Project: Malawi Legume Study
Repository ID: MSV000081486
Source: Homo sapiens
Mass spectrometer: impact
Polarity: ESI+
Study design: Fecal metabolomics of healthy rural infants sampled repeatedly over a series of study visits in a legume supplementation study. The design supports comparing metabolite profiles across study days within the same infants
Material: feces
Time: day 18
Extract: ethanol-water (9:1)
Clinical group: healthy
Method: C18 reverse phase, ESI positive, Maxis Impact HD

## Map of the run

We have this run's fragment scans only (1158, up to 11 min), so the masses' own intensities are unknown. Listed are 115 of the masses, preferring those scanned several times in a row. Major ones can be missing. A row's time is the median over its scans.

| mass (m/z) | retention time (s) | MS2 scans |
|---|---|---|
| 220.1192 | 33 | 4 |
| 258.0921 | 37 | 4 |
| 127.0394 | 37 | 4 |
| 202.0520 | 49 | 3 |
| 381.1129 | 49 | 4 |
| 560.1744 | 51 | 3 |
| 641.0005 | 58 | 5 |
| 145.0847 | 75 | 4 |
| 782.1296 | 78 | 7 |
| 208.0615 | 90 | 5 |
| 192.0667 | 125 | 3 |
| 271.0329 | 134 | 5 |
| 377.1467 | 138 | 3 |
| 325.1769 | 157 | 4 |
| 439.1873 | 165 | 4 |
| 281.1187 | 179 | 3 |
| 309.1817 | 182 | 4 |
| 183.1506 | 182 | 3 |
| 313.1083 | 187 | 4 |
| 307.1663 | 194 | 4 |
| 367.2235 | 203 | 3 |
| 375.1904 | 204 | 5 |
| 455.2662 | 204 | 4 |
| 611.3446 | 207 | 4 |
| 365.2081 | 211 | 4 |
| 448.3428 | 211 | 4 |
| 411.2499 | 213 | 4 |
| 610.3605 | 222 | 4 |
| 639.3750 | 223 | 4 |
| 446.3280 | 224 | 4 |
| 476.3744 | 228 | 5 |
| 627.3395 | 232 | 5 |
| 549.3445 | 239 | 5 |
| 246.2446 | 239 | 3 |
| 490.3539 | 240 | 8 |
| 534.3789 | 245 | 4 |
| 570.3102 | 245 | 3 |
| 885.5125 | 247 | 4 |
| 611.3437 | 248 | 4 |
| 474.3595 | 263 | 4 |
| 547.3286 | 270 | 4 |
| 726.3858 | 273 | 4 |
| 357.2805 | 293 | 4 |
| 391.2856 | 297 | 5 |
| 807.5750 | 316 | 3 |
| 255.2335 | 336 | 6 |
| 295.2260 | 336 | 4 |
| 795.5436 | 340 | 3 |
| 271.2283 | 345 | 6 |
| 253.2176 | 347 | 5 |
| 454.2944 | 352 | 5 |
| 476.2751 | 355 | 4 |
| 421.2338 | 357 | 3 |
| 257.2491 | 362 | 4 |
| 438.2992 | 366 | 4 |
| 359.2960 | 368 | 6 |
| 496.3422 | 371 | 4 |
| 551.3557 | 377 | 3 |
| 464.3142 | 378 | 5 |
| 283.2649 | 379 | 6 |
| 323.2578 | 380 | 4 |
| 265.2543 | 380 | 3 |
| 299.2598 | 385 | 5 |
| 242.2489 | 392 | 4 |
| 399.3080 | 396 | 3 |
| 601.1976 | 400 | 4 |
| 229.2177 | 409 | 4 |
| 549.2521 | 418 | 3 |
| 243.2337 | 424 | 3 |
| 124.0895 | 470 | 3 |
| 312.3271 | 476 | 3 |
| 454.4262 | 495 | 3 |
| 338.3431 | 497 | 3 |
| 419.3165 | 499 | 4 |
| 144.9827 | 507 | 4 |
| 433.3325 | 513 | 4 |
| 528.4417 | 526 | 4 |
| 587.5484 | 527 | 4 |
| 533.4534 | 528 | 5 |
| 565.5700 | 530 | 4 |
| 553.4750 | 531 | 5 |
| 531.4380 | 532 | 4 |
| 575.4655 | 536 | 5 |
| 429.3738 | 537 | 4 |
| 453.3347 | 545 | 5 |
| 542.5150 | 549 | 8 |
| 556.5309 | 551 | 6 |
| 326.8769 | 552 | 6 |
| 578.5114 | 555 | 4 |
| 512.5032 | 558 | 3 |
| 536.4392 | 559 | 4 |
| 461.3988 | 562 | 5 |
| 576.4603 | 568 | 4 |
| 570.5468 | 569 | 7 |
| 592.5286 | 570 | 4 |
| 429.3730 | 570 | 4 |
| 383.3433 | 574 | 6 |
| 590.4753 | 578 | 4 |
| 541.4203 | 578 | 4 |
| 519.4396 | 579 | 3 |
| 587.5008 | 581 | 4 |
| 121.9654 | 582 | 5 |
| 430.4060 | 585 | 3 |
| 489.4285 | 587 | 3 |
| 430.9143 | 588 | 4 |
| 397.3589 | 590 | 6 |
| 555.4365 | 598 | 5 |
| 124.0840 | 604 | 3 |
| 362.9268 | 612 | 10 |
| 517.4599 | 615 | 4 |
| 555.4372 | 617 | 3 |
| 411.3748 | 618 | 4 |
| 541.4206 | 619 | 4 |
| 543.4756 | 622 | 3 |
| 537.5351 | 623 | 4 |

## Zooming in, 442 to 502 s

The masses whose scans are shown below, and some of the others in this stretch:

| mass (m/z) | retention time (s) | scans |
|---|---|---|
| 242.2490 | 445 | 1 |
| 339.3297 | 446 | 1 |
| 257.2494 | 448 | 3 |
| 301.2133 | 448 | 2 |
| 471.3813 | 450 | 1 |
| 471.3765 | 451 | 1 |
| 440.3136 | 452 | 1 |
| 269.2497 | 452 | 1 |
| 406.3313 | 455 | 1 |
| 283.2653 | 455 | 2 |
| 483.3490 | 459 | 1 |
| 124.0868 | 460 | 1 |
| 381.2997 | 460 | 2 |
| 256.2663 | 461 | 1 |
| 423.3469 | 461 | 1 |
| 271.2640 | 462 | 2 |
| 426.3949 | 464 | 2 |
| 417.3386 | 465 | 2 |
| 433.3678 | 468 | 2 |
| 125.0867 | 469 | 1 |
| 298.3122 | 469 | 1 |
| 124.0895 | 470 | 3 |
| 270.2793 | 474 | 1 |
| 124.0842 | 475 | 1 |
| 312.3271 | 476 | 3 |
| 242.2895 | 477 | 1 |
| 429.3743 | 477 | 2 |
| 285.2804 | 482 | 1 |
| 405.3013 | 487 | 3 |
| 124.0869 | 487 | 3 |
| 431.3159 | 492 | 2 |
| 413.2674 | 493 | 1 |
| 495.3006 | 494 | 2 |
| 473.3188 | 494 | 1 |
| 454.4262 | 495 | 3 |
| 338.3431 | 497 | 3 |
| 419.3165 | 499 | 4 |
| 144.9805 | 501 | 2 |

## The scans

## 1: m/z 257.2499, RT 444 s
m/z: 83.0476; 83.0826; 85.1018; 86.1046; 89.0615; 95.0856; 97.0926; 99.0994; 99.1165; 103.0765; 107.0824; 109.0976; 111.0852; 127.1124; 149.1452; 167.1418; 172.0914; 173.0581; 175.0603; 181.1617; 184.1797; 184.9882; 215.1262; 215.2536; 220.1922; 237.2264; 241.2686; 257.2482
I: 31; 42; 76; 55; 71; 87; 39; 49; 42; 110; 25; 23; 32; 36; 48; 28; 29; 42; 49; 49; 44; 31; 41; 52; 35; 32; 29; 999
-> Ion formula C16H33O2+; adduct and structure open. This scan alone may not settle the call.

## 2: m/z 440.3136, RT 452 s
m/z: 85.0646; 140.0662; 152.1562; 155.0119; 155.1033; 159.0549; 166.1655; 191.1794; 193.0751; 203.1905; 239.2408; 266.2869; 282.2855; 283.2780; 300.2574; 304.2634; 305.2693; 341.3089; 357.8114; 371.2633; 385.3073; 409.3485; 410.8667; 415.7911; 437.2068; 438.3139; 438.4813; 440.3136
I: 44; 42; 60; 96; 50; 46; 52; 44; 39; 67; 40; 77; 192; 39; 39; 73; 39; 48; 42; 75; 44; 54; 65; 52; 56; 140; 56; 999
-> Tentative composition C26H43NNaO3+. Another ion of the same compound would help confirm this.

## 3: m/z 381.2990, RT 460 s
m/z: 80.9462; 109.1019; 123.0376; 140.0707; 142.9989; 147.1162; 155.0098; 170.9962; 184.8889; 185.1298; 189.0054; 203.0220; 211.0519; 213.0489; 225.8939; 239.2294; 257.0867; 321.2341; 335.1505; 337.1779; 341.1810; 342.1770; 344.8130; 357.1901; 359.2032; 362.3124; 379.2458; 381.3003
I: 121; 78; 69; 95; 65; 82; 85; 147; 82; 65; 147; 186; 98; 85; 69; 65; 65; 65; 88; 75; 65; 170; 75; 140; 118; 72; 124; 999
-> Tentative composition C23H41O4+. This scan alone may not settle the call. Much of the strong signal is not assigned to this ion.

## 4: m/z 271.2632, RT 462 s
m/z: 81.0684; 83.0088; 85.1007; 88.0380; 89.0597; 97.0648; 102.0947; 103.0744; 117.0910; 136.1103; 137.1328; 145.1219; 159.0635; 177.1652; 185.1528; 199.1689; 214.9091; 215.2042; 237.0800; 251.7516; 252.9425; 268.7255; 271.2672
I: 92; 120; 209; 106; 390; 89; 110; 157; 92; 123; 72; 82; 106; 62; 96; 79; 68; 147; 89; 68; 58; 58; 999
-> Small ions: 89.0597 C4H9O2+, 85.1007 C6H13+. Commonly read as 89.0597 (polyethylene glycol unit), though other structures fit.

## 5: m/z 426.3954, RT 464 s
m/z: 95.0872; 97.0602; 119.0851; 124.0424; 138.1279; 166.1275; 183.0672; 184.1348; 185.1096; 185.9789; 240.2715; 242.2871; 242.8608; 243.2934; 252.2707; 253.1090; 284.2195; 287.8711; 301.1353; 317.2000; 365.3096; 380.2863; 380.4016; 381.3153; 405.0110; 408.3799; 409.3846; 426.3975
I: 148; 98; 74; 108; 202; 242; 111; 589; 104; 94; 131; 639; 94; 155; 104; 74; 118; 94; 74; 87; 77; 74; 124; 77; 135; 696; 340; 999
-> Ion formula C26H52NO3+; adduct and structure open. This scan alone may not settle the call.

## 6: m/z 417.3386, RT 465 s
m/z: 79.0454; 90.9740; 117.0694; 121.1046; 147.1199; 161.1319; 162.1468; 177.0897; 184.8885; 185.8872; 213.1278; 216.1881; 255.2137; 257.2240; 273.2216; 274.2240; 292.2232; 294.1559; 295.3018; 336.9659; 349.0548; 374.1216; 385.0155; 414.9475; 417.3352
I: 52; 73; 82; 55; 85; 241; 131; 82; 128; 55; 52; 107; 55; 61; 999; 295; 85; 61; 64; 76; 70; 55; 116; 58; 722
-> Ion C27H45O3+, likely [M+H]+ of C27H44O3; structure open. Confidence 0.89.
Peak assignments: m/z 117.0694 C9H9+ | m/z 161.1319 C12H17+ | m/z 177.0897 C11H13O2+ | m/z 213.1278 C15H17O+ | m/z 273.2216 C19H29O+ | m/z 295.3018 C20H39O+ | m/z 417.3352 C27H45O3+ precursor
Possible structures for C27H44O3 [M+H]+ (probability): Tigogenin, CC1CCC2(OC1)OC1CC3C4CCC5CC(O)CCC5(C)C4CCC3(C)C1C2C 43% | CC1CCC2(OC1)OC1CC3C4CCC5CCC(O)CC5(C)C4CCC3(C)C1C2C 6% | CC1=C(CCC(C)CO)OC2CC3C4CCC5CC(O)CCC5(C)C4CCC3(C)C12 5% | CC1CCC2(OC1)OC1CC3C4CCC5CCCCC5(CO)C4CCC3(C)C1C2C 3% | none of these 43%

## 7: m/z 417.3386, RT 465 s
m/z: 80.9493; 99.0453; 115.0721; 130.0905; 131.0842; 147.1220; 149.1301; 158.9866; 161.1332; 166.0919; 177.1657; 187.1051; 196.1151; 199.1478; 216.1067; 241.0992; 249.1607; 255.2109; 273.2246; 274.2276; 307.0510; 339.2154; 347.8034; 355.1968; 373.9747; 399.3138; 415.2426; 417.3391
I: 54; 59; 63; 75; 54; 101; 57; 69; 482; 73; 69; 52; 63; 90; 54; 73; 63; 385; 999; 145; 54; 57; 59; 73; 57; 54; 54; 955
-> Ion C27H45O3+, likely [M+H]+ of C27H44O3; structure open.

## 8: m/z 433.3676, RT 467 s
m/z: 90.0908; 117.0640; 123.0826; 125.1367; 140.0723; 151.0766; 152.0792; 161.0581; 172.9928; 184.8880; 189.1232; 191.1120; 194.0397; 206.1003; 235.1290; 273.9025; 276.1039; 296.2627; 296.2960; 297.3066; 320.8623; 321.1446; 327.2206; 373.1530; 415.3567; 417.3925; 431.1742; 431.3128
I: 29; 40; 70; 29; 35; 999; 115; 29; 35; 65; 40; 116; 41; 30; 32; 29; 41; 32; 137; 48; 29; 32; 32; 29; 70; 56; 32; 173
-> Tentative composition C28H49O3+. Confidence 0.83. Class: Prenol lipids.
Peak assignments: m/z 151.0766 C9H11O2+ | m/z 415.3567 C28H47O2+ (loss of H2O)
Possible structures for C28H48O3 [M+H]+ (probability): 13'-Hydroxy-gamma-tocopherol, Cc1c(O)cc2c(c1C)OC(C)(CCCC(C)CCCC(C)CCCC(C)CO)CC2 14% | none of these 86%

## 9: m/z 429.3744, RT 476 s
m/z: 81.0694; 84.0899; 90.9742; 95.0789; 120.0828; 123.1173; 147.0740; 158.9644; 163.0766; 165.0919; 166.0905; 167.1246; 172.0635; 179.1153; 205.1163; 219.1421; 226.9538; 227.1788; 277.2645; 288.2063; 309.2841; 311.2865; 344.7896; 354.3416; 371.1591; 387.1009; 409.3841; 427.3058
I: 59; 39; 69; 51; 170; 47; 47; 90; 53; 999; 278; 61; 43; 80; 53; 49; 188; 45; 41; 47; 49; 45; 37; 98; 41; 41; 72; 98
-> Formula candidates: C29H49O2+ 0.24.

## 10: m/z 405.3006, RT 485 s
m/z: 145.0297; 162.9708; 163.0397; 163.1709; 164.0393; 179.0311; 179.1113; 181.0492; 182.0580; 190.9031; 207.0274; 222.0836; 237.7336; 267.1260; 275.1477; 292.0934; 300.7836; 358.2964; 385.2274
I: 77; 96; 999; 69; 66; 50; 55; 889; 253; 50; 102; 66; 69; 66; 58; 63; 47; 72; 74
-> Tentative composition C25H41O4+. This scan alone may not settle the call. Confidence 0.76.
Peak assignments: m/z 145.0297 C9H5O2+ | m/z 163.0397 C9H7O3+ | m/z 181.0492 C9H9O4+
Possible structures for C25H40O4 [M+H]+ (probability): hexadecyl 3-(3,4-dihydroxyphenyl)prop-2-enoate, CCCCCCCCCCCCCCCCOC(=O)C=Cc1ccc(O)c(O)c1 10% | bis(2-methylheptan-3-yl) 4-methylbenzene-1,2-dicarboxylate, CCCCC(OC(=O)c1ccc(C)cc1C(=O)OC(CCCC)C(C)C)C(C)C 3% | none of these 87%

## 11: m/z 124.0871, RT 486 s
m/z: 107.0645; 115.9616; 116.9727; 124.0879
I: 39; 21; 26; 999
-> Ion C6H10N3+, likely [M+H]+ of C6H9N3; structure open.

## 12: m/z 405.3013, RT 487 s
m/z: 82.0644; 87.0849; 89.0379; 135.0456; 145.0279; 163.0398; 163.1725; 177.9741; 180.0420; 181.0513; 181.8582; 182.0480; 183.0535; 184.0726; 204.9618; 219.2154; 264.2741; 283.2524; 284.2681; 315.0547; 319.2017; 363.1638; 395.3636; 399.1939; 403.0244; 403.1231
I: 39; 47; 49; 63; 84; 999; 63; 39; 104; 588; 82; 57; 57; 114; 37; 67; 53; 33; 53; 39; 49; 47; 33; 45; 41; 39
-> Tentative composition C25H41O4+. This scan alone may not settle the call. Confidence 0.85.
Peak assignments: m/z 89.0379 C7H5+ | m/z 145.0279 C9H5O2+ | m/z 163.0398 C9H7O3+
Possible structures for C25H40O4 [M+H]+ (probability): hexadecyl 3-(3,4-dihydroxyphenyl)prop-2-enoate, CCCCCCCCCCCCCCCCOC(=O)C=Cc1ccc(O)c(O)c1 11% | none of these 89%

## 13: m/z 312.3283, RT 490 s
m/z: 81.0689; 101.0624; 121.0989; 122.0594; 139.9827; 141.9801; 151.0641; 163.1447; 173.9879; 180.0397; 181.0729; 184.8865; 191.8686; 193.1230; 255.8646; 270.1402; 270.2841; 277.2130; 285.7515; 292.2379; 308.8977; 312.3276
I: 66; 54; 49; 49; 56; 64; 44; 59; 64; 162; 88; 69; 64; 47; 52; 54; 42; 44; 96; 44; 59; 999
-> Tentative composition C20H42NO+. This scan alone may not settle the call.

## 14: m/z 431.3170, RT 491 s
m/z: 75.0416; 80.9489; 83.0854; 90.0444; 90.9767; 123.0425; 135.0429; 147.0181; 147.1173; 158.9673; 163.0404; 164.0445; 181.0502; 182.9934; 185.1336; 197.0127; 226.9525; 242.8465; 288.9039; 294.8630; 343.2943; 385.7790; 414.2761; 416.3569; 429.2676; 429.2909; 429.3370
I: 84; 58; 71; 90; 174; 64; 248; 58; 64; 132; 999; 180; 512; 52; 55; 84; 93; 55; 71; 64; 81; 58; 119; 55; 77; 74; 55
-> Tentative composition C27H43O4+. Confidence 0.84.
Peak assignments: m/z 83.0854 C6H11+ | m/z 135.0429 C8H7O2+ | m/z 147.1173 C11H15+ | m/z 163.0404 C9H7O3+ | m/z 181.0502 C9H9O4+ | m/z 185.1336 C14H17+

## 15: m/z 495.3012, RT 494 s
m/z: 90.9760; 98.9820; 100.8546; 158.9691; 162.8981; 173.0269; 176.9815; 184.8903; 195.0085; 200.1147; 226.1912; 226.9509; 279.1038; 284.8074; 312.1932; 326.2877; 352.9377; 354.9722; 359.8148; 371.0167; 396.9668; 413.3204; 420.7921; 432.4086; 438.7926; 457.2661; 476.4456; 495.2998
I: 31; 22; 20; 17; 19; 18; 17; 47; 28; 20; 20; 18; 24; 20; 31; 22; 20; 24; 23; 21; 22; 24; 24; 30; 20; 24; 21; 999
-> Ion formula C29H45NaO3P+; adduct and structure open. Another ion of the same compound would help confirm this.

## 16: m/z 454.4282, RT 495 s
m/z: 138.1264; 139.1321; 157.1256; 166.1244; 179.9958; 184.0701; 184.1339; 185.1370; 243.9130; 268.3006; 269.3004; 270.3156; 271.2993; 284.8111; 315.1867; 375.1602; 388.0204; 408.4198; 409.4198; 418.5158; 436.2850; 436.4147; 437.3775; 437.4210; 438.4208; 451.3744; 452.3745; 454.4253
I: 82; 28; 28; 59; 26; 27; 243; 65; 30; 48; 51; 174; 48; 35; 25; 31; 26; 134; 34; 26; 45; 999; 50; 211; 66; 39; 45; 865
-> Tentatively 10-(octadecylamino)-10-oxodecanoic acid, CCCCCCCCCCCCCCCCCCNC(=O)CCCCCCCCC(=O)O or a related isomer (C28H55NO3, [M+H]+). Confidence 0.63. Class: Fatty Acyls.
Peak assignments: m/z 184.1339 C10H18NO2+ | m/z 268.3006 C18H38N+ | m/z 270.3156 C18H40N+ | m/z 271.2993 C18H39O+ | m/z 408.4198 C27H54NO+ (loss of CH2O2) | m/z 436.4147 C28H54NO2+ (loss of H2O) | m/z 454.4253 C28H56NO3+ precursor

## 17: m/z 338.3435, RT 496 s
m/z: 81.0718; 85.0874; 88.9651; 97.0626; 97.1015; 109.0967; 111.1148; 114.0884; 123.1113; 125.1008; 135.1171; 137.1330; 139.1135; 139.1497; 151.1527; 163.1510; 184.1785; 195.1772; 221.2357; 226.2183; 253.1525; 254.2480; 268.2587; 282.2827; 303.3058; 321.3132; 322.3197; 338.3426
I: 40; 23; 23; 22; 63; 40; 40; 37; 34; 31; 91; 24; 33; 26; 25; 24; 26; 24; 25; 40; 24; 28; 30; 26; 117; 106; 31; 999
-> Probably FA 22:1 amide, C22H43NO, as [M+H]+.

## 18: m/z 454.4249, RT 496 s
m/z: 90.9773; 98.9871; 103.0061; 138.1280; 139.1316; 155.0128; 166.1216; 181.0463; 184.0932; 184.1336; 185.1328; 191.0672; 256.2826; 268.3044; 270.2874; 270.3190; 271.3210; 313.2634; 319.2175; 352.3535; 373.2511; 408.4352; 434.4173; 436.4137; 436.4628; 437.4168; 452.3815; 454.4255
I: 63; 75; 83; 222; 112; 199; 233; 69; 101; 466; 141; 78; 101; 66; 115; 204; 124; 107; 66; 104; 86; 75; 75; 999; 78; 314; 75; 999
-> Tentative composition C28H56NO3+. Confidence 0.83.
Peak assignments: m/z 138.1280 C9H16N+ | m/z 166.1216 C10H16NO+ | m/z 184.1336 C10H18NO2+ | m/z 185.1328 C14H17+ | m/z 436.4137 C28H54NO2+ (loss of H2O) | m/z 454.4255 C28H56NO3+ precursor

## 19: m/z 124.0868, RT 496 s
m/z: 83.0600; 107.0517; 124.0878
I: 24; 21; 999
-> Ion formula C6H10N3+; adduct and structure open. This scan alone may not settle the call. Confidence 0.90.
Peak assignments: m/z 83.0600 C4H7N2+ (loss of C2H3N) | m/z 124.0878 C6H10N3+ precursor

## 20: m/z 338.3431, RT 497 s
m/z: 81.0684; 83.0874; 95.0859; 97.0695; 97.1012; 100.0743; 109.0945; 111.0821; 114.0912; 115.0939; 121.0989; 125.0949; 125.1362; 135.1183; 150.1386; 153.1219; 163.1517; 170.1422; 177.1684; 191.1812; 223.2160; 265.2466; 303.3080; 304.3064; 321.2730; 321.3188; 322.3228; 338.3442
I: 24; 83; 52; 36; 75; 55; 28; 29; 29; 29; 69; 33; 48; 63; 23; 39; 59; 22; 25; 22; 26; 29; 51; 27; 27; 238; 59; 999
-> Ion formula C22H44NO+; adduct and structure open. This scan alone may not settle the call.

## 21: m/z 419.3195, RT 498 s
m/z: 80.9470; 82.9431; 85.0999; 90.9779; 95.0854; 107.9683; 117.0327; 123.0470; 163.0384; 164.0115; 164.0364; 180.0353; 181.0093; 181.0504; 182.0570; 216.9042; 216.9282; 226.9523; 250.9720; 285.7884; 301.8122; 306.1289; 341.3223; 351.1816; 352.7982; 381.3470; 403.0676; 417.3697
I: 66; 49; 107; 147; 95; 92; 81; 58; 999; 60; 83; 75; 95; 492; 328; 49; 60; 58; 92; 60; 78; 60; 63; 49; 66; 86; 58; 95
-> Tentatively heptadecyl 3-(3,4-dihydroxyphenyl)prop-2-enoate, CCCCCCCCCCCCCCCCCOC(=O)C=Cc1ccc(O)c(O)c1 or a related isomer (C26H42O4, [M+H]+). This scan alone may not settle the call. Confidence 0.59.
Peak assignments: m/z 95.0854 C7H11+ | m/z 117.0327 C8H5O+ | m/z 163.0384 C9H7O3+ | m/z 181.0504 C9H9O4+ | m/z 341.3223 C25H41+ (loss of CH2O4)

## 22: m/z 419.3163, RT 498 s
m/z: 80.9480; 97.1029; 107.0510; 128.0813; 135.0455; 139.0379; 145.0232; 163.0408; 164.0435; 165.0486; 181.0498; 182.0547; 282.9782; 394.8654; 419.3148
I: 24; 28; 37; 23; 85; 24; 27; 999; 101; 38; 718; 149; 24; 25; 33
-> Tentative composition C26H43O4+. This scan alone may not settle the call. Much of the strong signal is not assigned to this ion.

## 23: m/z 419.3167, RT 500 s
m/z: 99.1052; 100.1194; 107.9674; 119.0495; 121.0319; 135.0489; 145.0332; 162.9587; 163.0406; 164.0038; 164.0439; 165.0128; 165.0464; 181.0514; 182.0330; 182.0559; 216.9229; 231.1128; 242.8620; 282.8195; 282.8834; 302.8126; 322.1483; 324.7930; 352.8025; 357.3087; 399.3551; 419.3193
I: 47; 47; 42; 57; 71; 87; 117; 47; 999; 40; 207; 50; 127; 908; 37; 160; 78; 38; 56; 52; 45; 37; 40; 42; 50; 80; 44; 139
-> Tentative composition C26H43O4+. This scan alone may not settle the call. Much of the strong signal is not assigned to this ion.

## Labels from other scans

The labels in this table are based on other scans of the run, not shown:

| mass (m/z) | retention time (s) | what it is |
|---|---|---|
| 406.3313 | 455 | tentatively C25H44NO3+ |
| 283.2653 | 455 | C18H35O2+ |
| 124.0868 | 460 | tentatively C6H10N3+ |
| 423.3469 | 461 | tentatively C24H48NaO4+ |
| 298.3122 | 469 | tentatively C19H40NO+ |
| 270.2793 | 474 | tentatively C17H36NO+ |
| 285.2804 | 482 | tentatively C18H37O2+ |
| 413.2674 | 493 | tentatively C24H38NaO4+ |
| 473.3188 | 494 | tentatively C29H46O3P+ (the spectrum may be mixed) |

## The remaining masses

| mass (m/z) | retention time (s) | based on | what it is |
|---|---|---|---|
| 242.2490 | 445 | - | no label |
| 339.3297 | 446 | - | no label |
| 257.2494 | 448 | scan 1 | probably C16H33O2+ |
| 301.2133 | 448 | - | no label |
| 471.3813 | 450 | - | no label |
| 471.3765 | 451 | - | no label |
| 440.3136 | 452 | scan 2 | tentatively C26H43NNaO3+ |
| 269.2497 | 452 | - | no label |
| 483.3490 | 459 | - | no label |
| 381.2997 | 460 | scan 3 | tentatively C23H41O4+ (the spectrum may be mixed) |
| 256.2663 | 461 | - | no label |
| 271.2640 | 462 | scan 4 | no label |
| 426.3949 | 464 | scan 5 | probably C26H52NO3+ |
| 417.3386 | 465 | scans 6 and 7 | probably C27H44O3 [M+H]+ |
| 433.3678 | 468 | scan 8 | tentatively C28H49O3+ |
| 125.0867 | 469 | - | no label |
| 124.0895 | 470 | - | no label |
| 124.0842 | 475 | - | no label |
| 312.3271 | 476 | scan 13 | tentatively C20H42NO+ |
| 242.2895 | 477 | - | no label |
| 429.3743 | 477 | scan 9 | no label |
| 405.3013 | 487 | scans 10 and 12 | tentatively C25H41O4+ |
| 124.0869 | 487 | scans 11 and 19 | probably C6H9N3 [M+H]+ |
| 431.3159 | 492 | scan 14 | tentatively C27H43O4+ |
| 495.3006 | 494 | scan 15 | probably C29H45NaO3P+ |
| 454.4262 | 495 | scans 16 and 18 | tentatively 10-(octadecylamino)-10-oxodecanoic acid or an isomer, C28H55NO3 [M+H]+, usually a lab contaminant |
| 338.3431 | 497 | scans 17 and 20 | likely FA 22:1 amide, C22H43NO [M+H]+, usually a lab contaminant |
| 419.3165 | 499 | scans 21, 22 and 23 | tentatively heptadecyl 3-(3,4-dihydroxyphenyl)prop-2-enoate or an isomer, C26H42O4 [M+H]+ |
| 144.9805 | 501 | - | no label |